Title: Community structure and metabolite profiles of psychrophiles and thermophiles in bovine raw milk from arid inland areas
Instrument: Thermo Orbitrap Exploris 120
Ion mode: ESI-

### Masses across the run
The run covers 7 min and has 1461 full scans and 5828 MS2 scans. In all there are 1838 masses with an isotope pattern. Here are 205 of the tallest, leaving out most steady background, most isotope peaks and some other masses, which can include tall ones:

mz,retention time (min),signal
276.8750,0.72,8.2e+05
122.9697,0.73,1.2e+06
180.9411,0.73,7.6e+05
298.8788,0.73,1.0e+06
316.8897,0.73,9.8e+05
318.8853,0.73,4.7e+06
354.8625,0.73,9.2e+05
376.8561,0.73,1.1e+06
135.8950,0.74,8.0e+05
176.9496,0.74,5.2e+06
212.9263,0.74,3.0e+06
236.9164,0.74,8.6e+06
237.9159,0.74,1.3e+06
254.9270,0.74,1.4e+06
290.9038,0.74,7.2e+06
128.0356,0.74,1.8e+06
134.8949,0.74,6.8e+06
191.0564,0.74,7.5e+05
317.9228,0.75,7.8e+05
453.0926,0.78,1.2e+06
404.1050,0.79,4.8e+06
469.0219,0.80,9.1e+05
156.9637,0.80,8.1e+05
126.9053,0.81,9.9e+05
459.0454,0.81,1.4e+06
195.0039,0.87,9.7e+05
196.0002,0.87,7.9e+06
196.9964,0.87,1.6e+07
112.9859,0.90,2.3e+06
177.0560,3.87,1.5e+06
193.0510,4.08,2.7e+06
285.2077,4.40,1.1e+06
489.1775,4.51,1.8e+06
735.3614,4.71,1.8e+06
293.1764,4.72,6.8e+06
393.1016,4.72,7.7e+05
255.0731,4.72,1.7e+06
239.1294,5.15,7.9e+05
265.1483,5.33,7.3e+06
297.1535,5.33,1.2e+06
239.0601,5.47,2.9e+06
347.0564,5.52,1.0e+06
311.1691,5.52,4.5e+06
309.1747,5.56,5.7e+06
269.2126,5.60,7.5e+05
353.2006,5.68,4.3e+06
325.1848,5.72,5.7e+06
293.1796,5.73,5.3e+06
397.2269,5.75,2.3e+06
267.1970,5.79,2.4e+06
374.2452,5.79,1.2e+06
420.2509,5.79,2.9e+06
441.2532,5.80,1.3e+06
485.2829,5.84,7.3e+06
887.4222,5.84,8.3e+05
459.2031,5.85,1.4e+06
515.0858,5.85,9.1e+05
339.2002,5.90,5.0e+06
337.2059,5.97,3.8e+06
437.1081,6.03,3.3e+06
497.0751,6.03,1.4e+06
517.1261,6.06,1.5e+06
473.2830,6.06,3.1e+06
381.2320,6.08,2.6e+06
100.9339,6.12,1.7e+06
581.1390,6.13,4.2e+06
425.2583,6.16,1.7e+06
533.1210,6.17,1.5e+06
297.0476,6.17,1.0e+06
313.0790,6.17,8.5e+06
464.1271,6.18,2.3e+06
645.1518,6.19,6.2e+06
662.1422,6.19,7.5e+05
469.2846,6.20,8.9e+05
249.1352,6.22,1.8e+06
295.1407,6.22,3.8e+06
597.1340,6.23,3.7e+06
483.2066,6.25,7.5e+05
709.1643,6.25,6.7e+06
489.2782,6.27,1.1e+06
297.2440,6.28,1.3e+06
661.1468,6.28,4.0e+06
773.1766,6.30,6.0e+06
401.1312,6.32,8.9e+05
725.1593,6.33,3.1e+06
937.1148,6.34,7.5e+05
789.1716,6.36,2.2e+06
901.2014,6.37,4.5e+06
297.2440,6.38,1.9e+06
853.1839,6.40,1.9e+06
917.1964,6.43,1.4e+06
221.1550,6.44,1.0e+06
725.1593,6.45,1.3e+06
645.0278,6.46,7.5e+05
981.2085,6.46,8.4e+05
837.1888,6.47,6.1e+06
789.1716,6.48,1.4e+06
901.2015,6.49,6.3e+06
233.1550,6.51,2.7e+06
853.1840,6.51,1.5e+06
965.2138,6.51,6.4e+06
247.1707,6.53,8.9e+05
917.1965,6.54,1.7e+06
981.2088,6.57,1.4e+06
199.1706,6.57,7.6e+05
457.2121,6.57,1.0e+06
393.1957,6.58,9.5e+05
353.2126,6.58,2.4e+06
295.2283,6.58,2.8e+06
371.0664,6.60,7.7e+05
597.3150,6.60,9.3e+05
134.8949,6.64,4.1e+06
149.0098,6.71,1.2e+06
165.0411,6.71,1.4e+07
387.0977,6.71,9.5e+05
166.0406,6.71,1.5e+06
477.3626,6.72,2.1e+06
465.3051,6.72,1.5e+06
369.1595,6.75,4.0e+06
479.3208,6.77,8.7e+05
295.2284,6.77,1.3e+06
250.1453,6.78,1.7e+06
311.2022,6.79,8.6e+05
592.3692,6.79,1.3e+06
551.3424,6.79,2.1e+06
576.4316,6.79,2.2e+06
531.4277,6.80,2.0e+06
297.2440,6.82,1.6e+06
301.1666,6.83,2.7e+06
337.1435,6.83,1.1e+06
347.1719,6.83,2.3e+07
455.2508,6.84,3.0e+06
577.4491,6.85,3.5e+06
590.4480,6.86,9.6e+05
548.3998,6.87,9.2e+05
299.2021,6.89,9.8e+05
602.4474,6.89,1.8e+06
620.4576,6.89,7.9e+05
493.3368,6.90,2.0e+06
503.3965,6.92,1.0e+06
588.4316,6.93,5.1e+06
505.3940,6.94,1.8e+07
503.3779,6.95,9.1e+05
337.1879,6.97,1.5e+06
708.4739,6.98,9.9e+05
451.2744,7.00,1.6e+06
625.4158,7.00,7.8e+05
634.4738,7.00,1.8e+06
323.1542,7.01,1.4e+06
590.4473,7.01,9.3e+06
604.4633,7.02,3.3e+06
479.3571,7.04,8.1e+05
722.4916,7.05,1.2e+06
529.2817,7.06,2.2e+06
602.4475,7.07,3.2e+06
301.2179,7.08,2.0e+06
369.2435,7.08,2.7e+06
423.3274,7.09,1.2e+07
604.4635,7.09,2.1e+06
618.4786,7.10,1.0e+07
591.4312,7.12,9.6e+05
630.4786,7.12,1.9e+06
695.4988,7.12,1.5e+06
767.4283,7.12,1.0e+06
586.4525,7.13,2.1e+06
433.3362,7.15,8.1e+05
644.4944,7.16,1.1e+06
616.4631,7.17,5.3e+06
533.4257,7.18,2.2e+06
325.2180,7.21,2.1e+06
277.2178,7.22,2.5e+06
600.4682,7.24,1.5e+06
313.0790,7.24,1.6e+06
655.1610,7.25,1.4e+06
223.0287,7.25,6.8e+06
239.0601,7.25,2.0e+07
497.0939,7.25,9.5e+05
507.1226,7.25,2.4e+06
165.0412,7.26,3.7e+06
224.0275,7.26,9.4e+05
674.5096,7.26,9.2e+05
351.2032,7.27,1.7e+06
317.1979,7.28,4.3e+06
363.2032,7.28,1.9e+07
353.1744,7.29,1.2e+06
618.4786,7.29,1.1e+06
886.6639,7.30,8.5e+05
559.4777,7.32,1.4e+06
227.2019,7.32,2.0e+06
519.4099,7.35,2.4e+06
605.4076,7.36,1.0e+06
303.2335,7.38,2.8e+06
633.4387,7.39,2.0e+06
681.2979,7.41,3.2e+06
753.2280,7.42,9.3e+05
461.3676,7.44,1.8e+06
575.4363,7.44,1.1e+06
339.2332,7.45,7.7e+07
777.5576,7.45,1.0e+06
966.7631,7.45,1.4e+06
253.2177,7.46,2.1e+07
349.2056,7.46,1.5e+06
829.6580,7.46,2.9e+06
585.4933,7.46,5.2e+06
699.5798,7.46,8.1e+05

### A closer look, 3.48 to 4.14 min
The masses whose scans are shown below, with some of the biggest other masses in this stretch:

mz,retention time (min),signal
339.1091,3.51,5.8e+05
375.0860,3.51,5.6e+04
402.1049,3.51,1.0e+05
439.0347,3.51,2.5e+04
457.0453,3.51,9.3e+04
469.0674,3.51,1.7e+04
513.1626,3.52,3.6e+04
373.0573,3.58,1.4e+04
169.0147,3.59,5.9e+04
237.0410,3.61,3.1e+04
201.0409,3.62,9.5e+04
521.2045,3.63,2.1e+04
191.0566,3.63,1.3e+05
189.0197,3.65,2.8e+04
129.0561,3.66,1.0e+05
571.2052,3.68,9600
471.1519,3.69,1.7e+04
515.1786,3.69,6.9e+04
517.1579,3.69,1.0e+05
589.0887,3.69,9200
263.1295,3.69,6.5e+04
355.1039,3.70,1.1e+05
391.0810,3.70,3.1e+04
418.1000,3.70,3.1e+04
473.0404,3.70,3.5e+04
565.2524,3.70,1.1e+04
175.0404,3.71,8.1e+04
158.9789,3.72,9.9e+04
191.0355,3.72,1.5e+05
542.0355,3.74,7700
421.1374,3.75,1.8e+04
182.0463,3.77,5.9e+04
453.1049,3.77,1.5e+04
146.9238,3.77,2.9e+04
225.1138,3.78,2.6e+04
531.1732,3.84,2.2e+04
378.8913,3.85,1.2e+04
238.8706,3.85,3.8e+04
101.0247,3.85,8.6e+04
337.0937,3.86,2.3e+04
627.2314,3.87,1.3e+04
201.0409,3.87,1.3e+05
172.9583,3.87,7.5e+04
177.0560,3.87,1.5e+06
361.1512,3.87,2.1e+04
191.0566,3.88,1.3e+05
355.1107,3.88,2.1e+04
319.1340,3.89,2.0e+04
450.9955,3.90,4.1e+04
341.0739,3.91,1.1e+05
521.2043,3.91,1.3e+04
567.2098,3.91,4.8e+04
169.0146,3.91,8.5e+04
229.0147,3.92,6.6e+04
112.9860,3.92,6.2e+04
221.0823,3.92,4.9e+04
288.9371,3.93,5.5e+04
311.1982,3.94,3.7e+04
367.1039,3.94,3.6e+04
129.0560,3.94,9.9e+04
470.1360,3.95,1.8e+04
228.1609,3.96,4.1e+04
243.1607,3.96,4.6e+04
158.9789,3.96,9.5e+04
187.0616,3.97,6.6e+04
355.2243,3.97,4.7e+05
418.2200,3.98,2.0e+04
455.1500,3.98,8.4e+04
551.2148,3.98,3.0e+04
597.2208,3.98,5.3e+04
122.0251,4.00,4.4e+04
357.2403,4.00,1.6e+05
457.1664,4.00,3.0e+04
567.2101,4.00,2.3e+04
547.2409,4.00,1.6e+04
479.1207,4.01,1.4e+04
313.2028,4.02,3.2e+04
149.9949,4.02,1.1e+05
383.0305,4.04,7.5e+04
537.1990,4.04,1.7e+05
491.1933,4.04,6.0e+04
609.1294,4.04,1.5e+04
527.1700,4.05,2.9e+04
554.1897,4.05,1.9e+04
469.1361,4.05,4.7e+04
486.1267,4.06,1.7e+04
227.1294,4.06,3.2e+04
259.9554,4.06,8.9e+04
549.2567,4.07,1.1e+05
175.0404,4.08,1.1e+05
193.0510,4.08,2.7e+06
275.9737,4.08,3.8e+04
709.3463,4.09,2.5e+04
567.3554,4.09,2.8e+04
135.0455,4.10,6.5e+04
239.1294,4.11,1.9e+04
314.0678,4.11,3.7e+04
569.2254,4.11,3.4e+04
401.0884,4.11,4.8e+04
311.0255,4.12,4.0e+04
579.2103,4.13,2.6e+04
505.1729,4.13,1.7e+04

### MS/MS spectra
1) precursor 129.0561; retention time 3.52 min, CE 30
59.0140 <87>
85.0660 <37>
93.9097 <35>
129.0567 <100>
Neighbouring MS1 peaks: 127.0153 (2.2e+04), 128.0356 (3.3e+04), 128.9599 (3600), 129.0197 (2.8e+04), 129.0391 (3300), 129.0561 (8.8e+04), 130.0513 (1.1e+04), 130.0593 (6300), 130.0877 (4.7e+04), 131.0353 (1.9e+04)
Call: Composition C6H9O3-; not identified further.
Annotated peaks:
59.0140: C2H3O2- (C4H6O lost)
85.0660: C5H9O- (CO2 lost)
129.0567: precursor

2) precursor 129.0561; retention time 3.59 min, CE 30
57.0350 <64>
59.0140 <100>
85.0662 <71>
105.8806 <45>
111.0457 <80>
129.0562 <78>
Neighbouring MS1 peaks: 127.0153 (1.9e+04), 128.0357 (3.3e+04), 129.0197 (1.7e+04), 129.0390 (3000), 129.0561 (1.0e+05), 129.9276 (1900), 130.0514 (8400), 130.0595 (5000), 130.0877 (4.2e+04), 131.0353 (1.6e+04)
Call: Composition C6H9O3-; not identified further.
Annotated peaks:
57.0350: C3H5O- (C3H4O2 lost)
59.0140: C2H3O2- (C4H6O lost)
85.0662: C5H9O- (CO2 lost)
111.0457: C6H7O2- (H2O lost)
129.0562: precursor

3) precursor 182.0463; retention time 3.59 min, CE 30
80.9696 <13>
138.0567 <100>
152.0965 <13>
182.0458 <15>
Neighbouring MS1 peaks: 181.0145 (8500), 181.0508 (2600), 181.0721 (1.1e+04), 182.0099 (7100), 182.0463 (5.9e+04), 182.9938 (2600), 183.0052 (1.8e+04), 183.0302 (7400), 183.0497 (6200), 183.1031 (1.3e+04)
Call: Ion C8H8NO4-, likely [M-H]- of C8H9NO4; structure open.
Annotated peaks:
138.0567: C7H8NO2- (CO2 lost)
182.0458: precursor

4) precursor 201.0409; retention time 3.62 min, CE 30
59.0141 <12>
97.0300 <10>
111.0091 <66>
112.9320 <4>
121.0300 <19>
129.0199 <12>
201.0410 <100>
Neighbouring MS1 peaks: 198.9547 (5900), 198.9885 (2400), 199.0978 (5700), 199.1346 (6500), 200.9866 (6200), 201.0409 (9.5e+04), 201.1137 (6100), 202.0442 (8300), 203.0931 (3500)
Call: Composition C8H9O6-; not identified further.
Annotated peaks:
59.0141: C2H3O2- (C6H6O4 lost)
97.0300: C5H5O2- (C3H4O4 lost)
111.0091: C5H3O3- (C3H6O3 lost)
121.0300: C7H5O2- (CH4O4 lost)
129.0199: C5H5O4- (C3H4O2 lost)
201.0410: precursor

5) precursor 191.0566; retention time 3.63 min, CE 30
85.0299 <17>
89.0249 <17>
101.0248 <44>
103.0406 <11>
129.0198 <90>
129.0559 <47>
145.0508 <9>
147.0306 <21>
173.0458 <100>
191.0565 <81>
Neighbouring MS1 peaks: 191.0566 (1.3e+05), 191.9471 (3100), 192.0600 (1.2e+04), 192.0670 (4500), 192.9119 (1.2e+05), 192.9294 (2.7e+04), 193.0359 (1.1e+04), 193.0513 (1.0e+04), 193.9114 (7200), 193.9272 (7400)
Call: Composition C7H11O6-; not identified further.
Annotated peaks:
85.0299: C4H5O2- (C3H6O4 lost)
89.0249: C3H5O3- (C4H6O3 lost)
101.0248: C4H5O3- (C3H6O3 lost)
103.0406: C4H7O3- (C3H4O3 lost)
129.0198: C5H5O4- (C2H6O2 lost)
129.0559: C6H9O3- (CH2O3 lost)
145.0508: C6H9O4- (CH2O2 lost)
147.0306: C5H7O5- (C2H4O lost)
173.0458: C7H9O5- (H2O lost)
191.0565: precursor

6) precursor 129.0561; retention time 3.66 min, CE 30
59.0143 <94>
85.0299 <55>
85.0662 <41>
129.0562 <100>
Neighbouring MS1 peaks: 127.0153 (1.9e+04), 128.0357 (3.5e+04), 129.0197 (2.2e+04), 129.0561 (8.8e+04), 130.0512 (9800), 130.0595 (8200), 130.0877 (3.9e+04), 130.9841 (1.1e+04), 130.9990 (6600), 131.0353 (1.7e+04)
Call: Composition C6H9O3-; not identified further.
Annotated peaks:
59.0143: C2H3O2- (C4H6O lost)
85.0299: C4H5O2- (C2H4O lost)
85.0662: C5H9O- (CO2 lost)
129.0562: precursor

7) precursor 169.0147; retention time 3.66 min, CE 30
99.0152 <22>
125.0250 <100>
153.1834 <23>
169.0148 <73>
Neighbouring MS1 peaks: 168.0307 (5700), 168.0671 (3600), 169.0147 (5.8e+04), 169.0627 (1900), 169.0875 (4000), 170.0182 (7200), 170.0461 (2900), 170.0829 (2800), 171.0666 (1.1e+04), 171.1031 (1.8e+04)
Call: Ion C7H5O5-, likely [M-H]- of C7H6O5; structure open.
Annotated peaks:
125.0250: C6H5O3- (CO2 lost)
169.0148: precursor

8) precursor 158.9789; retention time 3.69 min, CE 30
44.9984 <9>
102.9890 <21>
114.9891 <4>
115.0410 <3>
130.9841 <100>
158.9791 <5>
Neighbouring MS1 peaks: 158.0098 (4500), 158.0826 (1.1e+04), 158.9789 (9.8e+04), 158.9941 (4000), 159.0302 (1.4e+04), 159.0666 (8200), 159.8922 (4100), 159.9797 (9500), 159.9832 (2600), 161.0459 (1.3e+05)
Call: Probably not a sample metabolite as such: magnesium adduct ion, MgC3H3O6-.

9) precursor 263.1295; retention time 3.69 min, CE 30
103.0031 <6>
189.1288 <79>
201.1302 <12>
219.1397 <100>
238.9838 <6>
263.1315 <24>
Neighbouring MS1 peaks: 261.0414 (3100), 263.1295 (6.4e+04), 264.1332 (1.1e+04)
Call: Ion C15H19O4-, likely [M-H]- of C15H20O4; structure open.
Annotated peaks:
103.0031: C3H3O4- (C12H16 lost)
189.1288: C13H17O- (C2H2O3 lost)
219.1397: C14H19O2- (CO2 lost)
263.1315: precursor

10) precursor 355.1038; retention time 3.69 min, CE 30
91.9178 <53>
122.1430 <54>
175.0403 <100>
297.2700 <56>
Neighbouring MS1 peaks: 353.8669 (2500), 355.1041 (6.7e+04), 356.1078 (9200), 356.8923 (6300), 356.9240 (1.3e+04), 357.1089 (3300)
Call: Ion C16H19O9-, likely [M-H]- of C16H20O9; structure open. Some main peaks are unassigned, so the spectrum may be mixed.

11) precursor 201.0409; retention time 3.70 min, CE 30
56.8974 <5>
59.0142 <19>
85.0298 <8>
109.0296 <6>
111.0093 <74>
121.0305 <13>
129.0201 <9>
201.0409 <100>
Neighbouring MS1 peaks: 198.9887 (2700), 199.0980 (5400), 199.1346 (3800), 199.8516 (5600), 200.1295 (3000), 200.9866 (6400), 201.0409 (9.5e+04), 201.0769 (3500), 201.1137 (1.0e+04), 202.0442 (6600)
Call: Composition C8H9O6-; not identified further.
Annotated peaks:
59.0142: C2H3O2- (C6H6O4 lost)
85.0298: C4H5O2- (C4H4O4 lost)
109.0296: C6H5O2- (C2H4O4 lost)
111.0093: C5H3O3- (C3H6O3 lost)
121.0305: C7H5O2- (CH4O4 lost)
129.0201: C5H5O4- (C3H4O2 lost)
201.0409: precursor

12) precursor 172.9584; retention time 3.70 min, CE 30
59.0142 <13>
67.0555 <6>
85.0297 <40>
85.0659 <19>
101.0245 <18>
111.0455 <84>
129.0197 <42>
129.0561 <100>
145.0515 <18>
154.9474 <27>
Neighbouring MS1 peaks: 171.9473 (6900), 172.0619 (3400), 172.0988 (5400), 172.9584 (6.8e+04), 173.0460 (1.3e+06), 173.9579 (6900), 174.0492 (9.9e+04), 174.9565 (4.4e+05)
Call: Formula: undetermined. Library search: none. The spectrum may be mixed.

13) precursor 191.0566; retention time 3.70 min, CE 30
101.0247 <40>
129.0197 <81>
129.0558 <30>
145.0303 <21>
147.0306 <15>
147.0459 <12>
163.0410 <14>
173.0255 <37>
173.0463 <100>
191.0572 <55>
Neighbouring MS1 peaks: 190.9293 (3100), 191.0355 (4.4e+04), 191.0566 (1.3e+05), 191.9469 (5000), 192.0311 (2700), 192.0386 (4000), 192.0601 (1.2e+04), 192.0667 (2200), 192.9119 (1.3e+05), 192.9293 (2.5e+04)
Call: Composition C7H11O6-; not identified further.
Annotated peaks:
101.0247: C4H5O3- (C3H6O3 lost)
129.0197: C5H5O4- (C2H6O2 lost)
129.0558: C6H9O3- (CH2O3 lost)
147.0306: C5H7O5- (C2H4O lost)
173.0463: C7H9O5- (H2O lost)
191.0572: precursor

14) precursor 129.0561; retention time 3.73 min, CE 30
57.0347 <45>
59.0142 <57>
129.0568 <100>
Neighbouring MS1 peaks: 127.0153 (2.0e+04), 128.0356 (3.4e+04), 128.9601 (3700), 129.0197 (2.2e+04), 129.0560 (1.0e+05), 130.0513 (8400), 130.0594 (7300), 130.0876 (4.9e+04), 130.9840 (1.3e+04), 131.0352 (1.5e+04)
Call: Composition C6H9O3-; not identified further.
Annotated peaks:
57.0347: C3H5O- (C3H4O2 lost)
59.0142: C2H3O2- (C4H6O lost)
129.0568: precursor

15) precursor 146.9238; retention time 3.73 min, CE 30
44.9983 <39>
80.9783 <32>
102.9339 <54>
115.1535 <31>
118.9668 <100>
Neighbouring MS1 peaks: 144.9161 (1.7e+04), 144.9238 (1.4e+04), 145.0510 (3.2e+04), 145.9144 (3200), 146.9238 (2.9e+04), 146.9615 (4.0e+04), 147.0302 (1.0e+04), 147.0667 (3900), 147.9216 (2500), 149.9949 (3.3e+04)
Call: Reads as inorganic or metal-containing ion. The spectrum may be mixed.

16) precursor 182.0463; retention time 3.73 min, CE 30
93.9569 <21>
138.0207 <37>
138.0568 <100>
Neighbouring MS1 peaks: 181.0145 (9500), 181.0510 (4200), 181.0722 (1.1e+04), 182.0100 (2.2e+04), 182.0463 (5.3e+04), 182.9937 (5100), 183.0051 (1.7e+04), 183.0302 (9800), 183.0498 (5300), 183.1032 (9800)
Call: Ion C8H8NO4-, likely [M-H]- of C8H9NO4; structure open.
Possible structures for C8H9NO4 [M-H]- (probability):
Dihydroxyphenylglycine, NC(C(=O)O)c1cc(O)cc(O)c1 0.38
other 0.62
Annotated peaks:
138.0207: C6H4NO3- (C2H4O lost)
138.0568: C7H8NO2- (CO2 lost)

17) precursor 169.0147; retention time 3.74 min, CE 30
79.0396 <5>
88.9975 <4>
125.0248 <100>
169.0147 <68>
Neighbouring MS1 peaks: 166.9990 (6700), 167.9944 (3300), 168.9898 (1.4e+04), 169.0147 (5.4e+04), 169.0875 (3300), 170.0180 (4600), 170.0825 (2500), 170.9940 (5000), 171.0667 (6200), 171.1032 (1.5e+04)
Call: Composition C7H5O5-; not identified further.
Annotated peaks:
125.0248: C6H5O3- (CO2 lost)
169.0147: precursor

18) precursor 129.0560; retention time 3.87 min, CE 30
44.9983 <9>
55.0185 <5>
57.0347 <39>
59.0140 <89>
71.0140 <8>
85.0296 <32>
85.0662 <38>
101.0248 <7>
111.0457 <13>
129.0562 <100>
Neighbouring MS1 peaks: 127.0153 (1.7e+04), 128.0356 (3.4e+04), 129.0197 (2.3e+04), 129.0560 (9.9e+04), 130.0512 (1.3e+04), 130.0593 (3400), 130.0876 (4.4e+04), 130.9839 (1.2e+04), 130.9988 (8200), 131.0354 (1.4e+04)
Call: Composition C6H9O3-; not identified further.
Annotated peaks:
44.9983: CHO2- (C5H8O lost)
55.0185: C3H3O- (C3H6O2 lost)
57.0347: C3H5O- (C3H4O2 lost)
59.0140: C2H3O2- (C4H6O lost)
71.0140: C3H3O2- (C3H6O lost)
85.0296: C4H5O2- (C2H4O lost)
85.0662: C5H9O- (CO2 lost)
101.0248: C4H5O3- (C2H4 lost)
111.0457: C6H7O2- (H2O lost)
129.0562: precursor

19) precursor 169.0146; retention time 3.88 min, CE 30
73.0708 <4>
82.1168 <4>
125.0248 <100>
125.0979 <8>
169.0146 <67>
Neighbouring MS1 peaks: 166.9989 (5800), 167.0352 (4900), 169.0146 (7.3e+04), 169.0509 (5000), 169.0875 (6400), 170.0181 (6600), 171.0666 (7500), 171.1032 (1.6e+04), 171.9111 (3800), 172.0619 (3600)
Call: Ion C7H5O5-, likely [M-H]- of C7H6O5; structure open.
Possible structures for C7H6O5 [M-H]- (probability):
Phloroglucinol carboxylic acid, O=C(O)c1c(O)cc(O)cc1O 0.15
Gallic acid, O=C(O)c1cc(O)c(O)c(O)c1 0.15
5-hydroxy-2-methyl-4-oxopyran-3-carboxylic acid, Cc1occ(O)c(=O)c1C(=O)O 0.04
2-methyl-4,6-dioxopyran-3-carboxylic acid, CC1=C(C(=O)O)C(=O)CC(=O)O1 0.04
4-methyl-2,6-dioxo-3H-pyran-5-carboxylic acid, CC1=C(C(=O)O)C(=O)OC(=O)C1 0.03
other 0.59
Annotated peaks:
125.0248: C6H5O3- (CO2 lost)
169.0146: precursor

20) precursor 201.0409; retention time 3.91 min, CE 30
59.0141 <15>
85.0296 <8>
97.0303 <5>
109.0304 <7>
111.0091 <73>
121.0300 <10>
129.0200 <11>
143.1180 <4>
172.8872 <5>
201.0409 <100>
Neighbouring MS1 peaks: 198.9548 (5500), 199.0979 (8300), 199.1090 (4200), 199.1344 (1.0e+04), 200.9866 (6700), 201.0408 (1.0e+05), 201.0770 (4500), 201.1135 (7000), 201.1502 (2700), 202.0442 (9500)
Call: Composition C8H9O6-; not identified further.
Annotated peaks:
59.0141: C2H3O2- (C6H6O4 lost)
85.0296: C4H5O2- (C4H4O4 lost)
97.0303: C5H5O2- (C3H4O4 lost)
109.0304: C6H5O2- (C2H4O4 lost)
111.0091: C5H3O3- (C3H6O3 lost)
121.0300: C7H5O2- (CH4O4 lost)
129.0200: C5H5O4- (C3H4O2 lost)
201.0409: precursor

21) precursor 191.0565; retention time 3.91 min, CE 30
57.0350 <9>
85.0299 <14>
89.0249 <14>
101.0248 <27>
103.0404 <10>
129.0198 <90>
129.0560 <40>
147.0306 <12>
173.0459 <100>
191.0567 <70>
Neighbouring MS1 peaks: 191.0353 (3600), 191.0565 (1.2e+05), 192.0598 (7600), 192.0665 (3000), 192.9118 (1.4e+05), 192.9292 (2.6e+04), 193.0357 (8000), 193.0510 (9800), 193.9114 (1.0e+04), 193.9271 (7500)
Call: Composition C7H11O6-; not identified further.
Annotated peaks:
57.0350: C3H5O- (C4H6O5 lost)
85.0299: C4H5O2- (C3H6O4 lost)
89.0249: C3H5O3- (C4H6O3 lost)
101.0248: C4H5O3- (C3H6O3 lost)
103.0404: C4H7O3- (C3H4O3 lost)
129.0198: C5H5O4- (C2H6O2 lost)
129.0560: C6H9O3- (CH2O3 lost)
147.0306: C5H7O5- (C2H4O lost)
173.0459: C7H9O5- (H2O lost)
191.0567: precursor

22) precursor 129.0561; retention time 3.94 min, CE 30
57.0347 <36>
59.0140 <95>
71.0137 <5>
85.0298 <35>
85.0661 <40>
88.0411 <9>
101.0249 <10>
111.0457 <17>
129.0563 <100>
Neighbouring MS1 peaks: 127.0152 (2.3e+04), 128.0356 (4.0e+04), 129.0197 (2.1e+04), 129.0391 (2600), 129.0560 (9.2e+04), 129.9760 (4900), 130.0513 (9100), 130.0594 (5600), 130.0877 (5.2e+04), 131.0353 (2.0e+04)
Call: Composition C6H9O3-; not identified further.
Annotated peaks:
57.0347: C3H5O- (C3H4O2 lost)
59.0140: C2H3O2- (C4H6O lost)
71.0137: C3H3O2- (C3H6O lost)
85.0298: C4H5O2- (C2H4O lost)
85.0661: C5H9O- (CO2 lost)
101.0249: C4H5O3- (C2H4 lost)
111.0457: C6H7O2- (H2O lost)
129.0563: precursor

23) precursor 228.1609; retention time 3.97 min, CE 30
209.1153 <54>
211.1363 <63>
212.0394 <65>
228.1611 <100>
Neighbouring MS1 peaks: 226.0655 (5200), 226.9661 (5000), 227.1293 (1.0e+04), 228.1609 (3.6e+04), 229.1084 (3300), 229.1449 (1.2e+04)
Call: Ion formula probably C12H22NO3-.

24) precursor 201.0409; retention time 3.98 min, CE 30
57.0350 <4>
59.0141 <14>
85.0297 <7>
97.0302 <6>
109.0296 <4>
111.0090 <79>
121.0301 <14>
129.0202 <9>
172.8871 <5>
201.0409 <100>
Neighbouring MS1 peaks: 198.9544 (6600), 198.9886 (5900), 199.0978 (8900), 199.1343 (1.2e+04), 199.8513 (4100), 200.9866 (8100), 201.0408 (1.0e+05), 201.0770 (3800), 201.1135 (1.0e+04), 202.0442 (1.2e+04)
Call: Composition C8H9O6-; not identified further.
Annotated peaks:
57.0350: C3H5O- (C5H4O5 lost)
59.0141: C2H3O2- (C6H6O4 lost)
85.0297: C4H5O2- (C4H4O4 lost)
97.0302: C5H5O2- (C3H4O4 lost)
109.0296: C6H5O2- (C2H4O4 lost)
111.0090: C5H3O3- (C3H6O3 lost)
121.0301: C7H5O2- (CH4O4 lost)
129.0202: C5H5O4- (C3H4O2 lost)
201.0409: precursor

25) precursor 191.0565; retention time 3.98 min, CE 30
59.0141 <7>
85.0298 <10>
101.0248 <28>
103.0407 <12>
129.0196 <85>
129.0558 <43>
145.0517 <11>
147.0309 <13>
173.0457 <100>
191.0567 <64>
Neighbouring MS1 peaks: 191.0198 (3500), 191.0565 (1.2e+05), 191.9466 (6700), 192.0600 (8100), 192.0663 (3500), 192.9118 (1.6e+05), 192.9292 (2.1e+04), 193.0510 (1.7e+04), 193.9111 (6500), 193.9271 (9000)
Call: Composition C7H11O6-; not identified further.
Annotated peaks:
59.0141: C2H3O2- (C5H8O4 lost)
85.0298: C4H5O2- (C3H6O4 lost)
101.0248: C4H5O3- (C3H6O3 lost)
103.0407: C4H7O3- (C3H4O3 lost)
129.0196: C5H5O4- (C2H6O2 lost)
129.0558: C6H9O3- (CH2O3 lost)
145.0517: C6H9O4- (CH2O2 lost)
147.0309: C5H7O5- (C2H4O lost)
173.0457: C7H9O5- (H2O lost)
191.0567: precursor

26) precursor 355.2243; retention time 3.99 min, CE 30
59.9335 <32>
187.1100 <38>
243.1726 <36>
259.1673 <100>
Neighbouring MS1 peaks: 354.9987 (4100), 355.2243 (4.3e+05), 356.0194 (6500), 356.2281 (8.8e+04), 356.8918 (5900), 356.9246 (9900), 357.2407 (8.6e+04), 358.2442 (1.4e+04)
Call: Ion C18H31N2O5-, likely [M-H]- of C18H32N2O5; structure open. This scan alone may not settle the call.
Annotated peaks:
187.1100: C8H15N2O3- (C10H16O2 lost)
243.1726: C12H23N2O3- (C6H8O2 lost)
259.1673: C12H23N2O4- (C6H8O lost)

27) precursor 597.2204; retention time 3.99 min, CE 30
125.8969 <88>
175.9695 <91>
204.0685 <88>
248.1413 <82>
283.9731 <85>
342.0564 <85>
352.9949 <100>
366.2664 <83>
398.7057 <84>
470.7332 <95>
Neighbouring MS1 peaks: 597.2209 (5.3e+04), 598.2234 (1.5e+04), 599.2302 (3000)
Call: Composition C28H37O14-; not identified further. This ion alone may not settle the call. Some main peaks are unassigned, so the spectrum may be mixed.

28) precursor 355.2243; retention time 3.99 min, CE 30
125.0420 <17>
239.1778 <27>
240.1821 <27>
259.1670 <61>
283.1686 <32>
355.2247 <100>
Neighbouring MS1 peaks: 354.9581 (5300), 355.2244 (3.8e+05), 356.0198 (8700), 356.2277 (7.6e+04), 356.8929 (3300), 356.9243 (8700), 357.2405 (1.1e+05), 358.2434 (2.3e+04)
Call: Ion formula probably C18H31N2O5-.
Possible structures for C18H32N2O5 [M-H]- (probability):
CCOC(=O)C1OC1C(=O)NC(CC(C)CC)C(=O)NCCC(C)C 0.11
other 0.89
Annotated peaks:
239.1778: C13H23N2O2- (C5H8O3 lost)
259.1670: C12H23N2O4- (C6H8O lost)
355.2247: precursor

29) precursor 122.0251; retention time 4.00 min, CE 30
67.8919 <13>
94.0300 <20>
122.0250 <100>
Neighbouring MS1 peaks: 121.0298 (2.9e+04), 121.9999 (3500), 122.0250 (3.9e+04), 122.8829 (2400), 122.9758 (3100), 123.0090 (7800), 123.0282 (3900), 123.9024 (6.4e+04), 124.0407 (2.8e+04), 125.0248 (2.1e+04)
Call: Composition C6H4NO2-; not identified further. This scan alone may not settle the call.
Possible structures for C6H5NO2 [M-H]- (probability):
5-iminocyclohex-3-ene-1,2-dione, N=C1C=CC(=O)C(=O)C1 0.09
5-hydroxypyridine-2-carbaldehyde, O=Cc1ccc(O)cn1 0.04
other 0.87
Annotated peaks:
94.0300: C5H4NO- (CO lost)
122.0250: precursor

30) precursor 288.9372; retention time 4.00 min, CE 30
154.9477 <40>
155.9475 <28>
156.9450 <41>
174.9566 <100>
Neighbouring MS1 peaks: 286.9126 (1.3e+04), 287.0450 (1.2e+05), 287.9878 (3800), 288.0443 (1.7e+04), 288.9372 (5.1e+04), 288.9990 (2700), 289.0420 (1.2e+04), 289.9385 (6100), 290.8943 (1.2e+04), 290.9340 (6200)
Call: Reads as inorganic or metal-containing ion.

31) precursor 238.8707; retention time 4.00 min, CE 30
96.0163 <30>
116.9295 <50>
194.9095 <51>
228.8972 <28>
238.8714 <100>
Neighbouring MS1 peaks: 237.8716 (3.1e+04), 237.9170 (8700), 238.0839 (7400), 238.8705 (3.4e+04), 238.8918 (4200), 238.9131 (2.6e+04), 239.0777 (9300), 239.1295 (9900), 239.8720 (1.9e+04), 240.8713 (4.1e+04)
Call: Reads as inorganic or metal-containing ion. The spectrum may be mixed.

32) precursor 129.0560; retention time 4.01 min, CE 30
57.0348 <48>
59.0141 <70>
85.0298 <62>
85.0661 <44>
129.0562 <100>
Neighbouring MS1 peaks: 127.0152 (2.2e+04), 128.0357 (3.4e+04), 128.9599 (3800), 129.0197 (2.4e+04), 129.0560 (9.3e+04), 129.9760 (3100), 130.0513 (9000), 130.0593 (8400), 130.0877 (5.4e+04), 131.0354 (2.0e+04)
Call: Composition C6H9O3-; not identified further.
Annotated peaks:
57.0348: C3H5O- (C3H4O2 lost)
59.0141: C2H3O2- (C4H6O lost)
85.0298: C4H5O2- (C2H4O lost)
85.0661: C5H9O- (CO2 lost)
129.0562: precursor

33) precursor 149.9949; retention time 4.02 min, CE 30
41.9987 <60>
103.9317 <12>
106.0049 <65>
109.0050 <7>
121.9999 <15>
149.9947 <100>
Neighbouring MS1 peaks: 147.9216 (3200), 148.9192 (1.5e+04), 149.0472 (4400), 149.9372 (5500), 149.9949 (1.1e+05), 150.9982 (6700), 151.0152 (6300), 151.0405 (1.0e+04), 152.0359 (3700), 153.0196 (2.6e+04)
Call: Ion C5N3O3-, likely [M-H]- of C5HN3O3; structure open.
Possible structures for C5HN3O3 [M-H]- (probability):
[1,3]oxazolo[5,4-d]pyrimidine-2,5-dione, O=C1N=CC2=NC(=O)OC2=N1 0.16
pyrrolo[3,4-d]imidazole-2,4,6-trione, O=c1nc2c(=O)[nH]c(=O)c-2n1 0.06
other 0.78
Annotated peaks:
106.0049: C4N3O- (CO2 lost)
121.9999: C4N3O2- (CO lost)
149.9947: precursor

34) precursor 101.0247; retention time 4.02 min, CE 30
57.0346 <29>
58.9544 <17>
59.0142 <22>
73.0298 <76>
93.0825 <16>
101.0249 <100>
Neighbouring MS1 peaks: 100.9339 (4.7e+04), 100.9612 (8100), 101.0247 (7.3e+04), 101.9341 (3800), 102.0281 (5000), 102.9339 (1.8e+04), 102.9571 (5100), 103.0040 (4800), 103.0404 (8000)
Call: Composition C4H5O3-; not identified further.
Annotated peaks:
57.0346: C3H5O- (CO2 lost)
59.0142: C2H3O2- (C2H2O lost)
73.0298: C3H5O2- (CO lost)
101.0249: precursor

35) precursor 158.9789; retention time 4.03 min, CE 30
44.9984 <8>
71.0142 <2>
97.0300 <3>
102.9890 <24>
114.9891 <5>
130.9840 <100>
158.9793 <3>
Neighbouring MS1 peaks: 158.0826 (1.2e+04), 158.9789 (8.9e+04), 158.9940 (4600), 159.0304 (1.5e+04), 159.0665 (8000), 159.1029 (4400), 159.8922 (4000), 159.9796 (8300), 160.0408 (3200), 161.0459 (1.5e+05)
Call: Probably not a sample metabolite as such: magnesium adduct ion, MgC3H3O6-.

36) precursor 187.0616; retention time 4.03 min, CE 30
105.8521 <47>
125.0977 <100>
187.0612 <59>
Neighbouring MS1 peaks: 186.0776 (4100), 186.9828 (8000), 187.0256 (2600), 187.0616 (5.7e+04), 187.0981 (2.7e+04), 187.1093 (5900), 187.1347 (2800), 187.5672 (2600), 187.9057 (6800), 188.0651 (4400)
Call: Ion formula probably C8H11O5-. This scan alone may not settle the call. Some main peaks are unassigned, so the spectrum may be mixed.

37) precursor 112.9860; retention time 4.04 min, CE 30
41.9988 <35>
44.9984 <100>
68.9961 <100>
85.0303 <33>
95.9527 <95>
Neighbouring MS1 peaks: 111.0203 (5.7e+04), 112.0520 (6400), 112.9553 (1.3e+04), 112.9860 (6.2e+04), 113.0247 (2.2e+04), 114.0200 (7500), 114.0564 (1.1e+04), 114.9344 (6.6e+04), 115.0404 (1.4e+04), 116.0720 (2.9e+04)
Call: Tentatively Trifluoroacetic acid, O=C(O)C(F)(F)F (C2HF3O2, [M-H]-). Some main peaks are unassigned, so the spectrum may be mixed.

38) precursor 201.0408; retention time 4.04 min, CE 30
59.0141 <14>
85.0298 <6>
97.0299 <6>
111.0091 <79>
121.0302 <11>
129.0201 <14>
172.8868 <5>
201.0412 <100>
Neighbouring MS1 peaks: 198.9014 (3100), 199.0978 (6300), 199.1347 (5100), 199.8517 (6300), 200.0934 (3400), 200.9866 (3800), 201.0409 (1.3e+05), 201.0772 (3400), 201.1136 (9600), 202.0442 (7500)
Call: Composition C8H9O6-; not identified further.
Annotated peaks:
59.0141: C2H3O2- (C6H6O4 lost)
85.0298: C4H5O2- (C4H4O4 lost)
97.0299: C5H5O2- (C3H4O4 lost)
111.0091: C5H3O3- (C3H6O3 lost)
121.0302: C7H5O2- (CH4O4 lost)
129.0201: C5H5O4- (C3H4O2 lost)
201.0412: precursor

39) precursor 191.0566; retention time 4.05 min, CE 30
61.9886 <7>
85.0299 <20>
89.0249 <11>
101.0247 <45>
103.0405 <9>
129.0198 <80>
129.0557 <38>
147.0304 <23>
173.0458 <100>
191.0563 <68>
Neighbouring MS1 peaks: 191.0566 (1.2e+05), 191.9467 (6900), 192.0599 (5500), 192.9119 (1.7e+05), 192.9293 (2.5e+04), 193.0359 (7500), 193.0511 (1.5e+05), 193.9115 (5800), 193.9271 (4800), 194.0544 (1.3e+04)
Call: Composition C7H11O6-; not identified further.
Annotated peaks:
85.0299: C4H5O2- (C3H6O4 lost)
89.0249: C3H5O3- (C4H6O3 lost)
101.0247: C4H5O3- (C3H6O3 lost)
103.0405: C4H7O3- (C3H4O3 lost)
129.0198: C5H5O4- (C2H6O2 lost)
129.0557: C6H9O3- (CH2O3 lost)
147.0304: C5H7O5- (C2H4O lost)
173.0458: C7H9O5- (H2O lost)
191.0563: precursor

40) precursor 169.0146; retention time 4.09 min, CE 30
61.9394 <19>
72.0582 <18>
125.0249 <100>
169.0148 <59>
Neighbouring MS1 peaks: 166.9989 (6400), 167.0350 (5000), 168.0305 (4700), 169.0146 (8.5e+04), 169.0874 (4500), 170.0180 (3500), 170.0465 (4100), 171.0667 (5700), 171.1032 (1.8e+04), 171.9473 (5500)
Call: Ion C7H5O5-, likely [M-H]- of C7H6O5; structure open.
Annotated peaks:
125.0249: C6H5O3- (CO2 lost)
169.0148: precursor

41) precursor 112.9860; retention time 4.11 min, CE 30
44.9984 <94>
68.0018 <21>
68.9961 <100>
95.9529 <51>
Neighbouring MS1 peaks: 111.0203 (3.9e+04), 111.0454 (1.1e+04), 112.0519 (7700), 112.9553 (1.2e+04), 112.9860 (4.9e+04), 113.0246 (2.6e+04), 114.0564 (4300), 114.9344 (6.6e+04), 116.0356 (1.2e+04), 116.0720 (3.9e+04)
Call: Tentatively Trifluoroacetic acid, O=C(O)C(F)(F)F (C2HF3O2, [M-H]-).

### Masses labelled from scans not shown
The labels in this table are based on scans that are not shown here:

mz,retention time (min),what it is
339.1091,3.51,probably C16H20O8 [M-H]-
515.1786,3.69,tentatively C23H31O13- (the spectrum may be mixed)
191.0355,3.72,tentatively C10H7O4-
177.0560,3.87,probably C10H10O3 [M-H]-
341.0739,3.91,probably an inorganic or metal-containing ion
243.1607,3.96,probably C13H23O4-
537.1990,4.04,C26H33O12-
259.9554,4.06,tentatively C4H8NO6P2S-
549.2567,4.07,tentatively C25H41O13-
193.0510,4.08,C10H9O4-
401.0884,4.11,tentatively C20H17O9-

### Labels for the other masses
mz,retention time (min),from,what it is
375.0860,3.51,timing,probably [M+Cl]- of the molecule that gives 339.1091 (C16H20O8)
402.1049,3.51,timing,probably [M+NO3]- of the molecule that gives 339.1091 (C16H20O8)
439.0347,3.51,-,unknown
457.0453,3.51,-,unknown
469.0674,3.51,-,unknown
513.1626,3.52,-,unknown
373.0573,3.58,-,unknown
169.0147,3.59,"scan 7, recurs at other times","probably C7H6O5 [M-H]- (perhaps background, or a peak's tail)"
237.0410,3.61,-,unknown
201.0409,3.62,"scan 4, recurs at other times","C8H9O6- (perhaps background, or a peak's tail)"
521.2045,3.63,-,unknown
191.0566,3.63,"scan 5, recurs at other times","C7H11O6- (perhaps background, or a peak's tail)"
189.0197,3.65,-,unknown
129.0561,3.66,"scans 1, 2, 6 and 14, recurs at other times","C6H9O3- (perhaps background, or a peak's tail)"
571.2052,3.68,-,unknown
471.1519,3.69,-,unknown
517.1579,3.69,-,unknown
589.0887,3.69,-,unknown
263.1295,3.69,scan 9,probably C15H20O4 [M-H]-
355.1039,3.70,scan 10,probably C16H20O9 [M-H]- (the spectrum may be mixed)
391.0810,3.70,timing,probably [M+Cl]- of the molecule that gives 355.1039 (C16H20O9)
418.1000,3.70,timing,probably [M+NO3]- of the molecule that gives 355.1039 (C16H20O9)
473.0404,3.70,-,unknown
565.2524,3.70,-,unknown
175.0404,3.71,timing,probably an in-source fragment of the molecule that gives 355.1039 (C16H20O9)
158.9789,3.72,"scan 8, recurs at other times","probably a magnesium adduct ion (perhaps background, or a peak's tail)"
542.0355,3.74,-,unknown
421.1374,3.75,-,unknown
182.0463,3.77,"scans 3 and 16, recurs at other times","probably C8H9NO4 [M-H]- (perhaps background, or a peak's tail)"
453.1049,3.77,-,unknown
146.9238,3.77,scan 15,probably an inorganic or metal-containing ion
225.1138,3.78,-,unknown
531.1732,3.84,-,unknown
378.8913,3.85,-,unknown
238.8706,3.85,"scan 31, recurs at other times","probably an inorganic or metal-containing ion (perhaps background, or a peak's tail)"
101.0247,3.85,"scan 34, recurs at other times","C4H5O3- (perhaps background, or a peak's tail)"
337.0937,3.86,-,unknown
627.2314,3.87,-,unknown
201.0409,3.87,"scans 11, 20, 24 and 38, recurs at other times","C8H9O6- (perhaps background, or a peak's tail)"
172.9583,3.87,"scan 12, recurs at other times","unknown (perhaps background, or a peak's tail)"
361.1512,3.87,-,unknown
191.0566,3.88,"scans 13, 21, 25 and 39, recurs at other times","C7H11O6- (perhaps background, or a peak's tail)"
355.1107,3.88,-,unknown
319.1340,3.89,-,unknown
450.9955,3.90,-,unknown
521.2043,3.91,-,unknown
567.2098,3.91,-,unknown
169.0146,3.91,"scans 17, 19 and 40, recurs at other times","probably C7H6O5 [M-H]- (perhaps background, or a peak's tail)"
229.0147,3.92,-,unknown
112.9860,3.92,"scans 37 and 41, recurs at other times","tentatively Trifluoroacetic acid, C2HF3O2 [M-H]- (the spectrum may be mixed), usually a lab contaminant (perhaps background, or a peak's tail)"
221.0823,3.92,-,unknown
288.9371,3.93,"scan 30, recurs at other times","probably an inorganic or metal-containing ion (perhaps background, or a peak's tail)"
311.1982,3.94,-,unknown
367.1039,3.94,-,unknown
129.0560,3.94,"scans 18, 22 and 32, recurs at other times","C6H9O3- (perhaps background, or a peak's tail)"
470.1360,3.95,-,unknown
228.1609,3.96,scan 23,tentatively C12H22NO3-
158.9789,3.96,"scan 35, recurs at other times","probably a magnesium adduct ion (perhaps background, or a peak's tail)"
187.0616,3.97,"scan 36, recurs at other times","tentatively C8H11O5- (the spectrum may be mixed) (perhaps background, or a peak's tail)"
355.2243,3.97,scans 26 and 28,probably C18H32N2O5 [M-H]-
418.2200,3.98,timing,probably [M+NO3]- of the molecule that gives 355.2243 (C18H32N2O5)
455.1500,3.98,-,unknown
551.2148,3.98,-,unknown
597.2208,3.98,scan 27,probably C28H37O14- (the spectrum may be mixed)
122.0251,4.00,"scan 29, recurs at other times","probably C6H4NO2- (perhaps background, or a peak's tail)"
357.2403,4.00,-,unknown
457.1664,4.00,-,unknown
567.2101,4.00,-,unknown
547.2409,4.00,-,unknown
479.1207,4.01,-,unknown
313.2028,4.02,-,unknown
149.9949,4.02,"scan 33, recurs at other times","probably C5HN3O3 [M-H]- (perhaps background, or a peak's tail)"
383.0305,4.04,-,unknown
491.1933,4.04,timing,probably [M-H]- of the molecule that gives 537.1990 (C25H32O10)
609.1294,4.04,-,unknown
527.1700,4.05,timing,probably [M+Cl]- of the molecule that gives 537.1990 (C25H32O10)
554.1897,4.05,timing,probably [M+NO3]- of the molecule that gives 537.1990 (C25H32O10)
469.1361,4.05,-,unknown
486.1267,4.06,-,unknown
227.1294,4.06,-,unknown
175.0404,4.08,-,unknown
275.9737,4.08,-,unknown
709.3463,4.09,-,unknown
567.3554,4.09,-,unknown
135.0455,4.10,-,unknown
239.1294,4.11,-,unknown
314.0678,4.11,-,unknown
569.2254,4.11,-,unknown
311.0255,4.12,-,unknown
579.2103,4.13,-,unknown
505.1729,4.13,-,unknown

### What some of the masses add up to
- At 3.51 min, 3 masses probably come from one molecule, C16H20O8: 339.1091 [M-H]-, 375.0860 [M+Cl]- and 402.1049 [M+NO3]-.
- At 3.70 min, 4 masses probably come from one molecule, C16H20O9: 355.1039 [M-H]-, 391.0810 [M+Cl]-, 418.1000 [M+NO3]- and 175.0404 fragment.
- At 3.97 min, 2 masses probably come from one molecule, C18H32N2O5: 355.2243 [M-H]- and 418.2200 [M+NO3]-.
- At 4.04 min, 4 masses probably come from one molecule, C25H32O10: 537.1990 [M+HCOO]-, 491.1933 [M-H]-, 527.1700 [M+Cl]- and 554.1897 [M+NO3]-.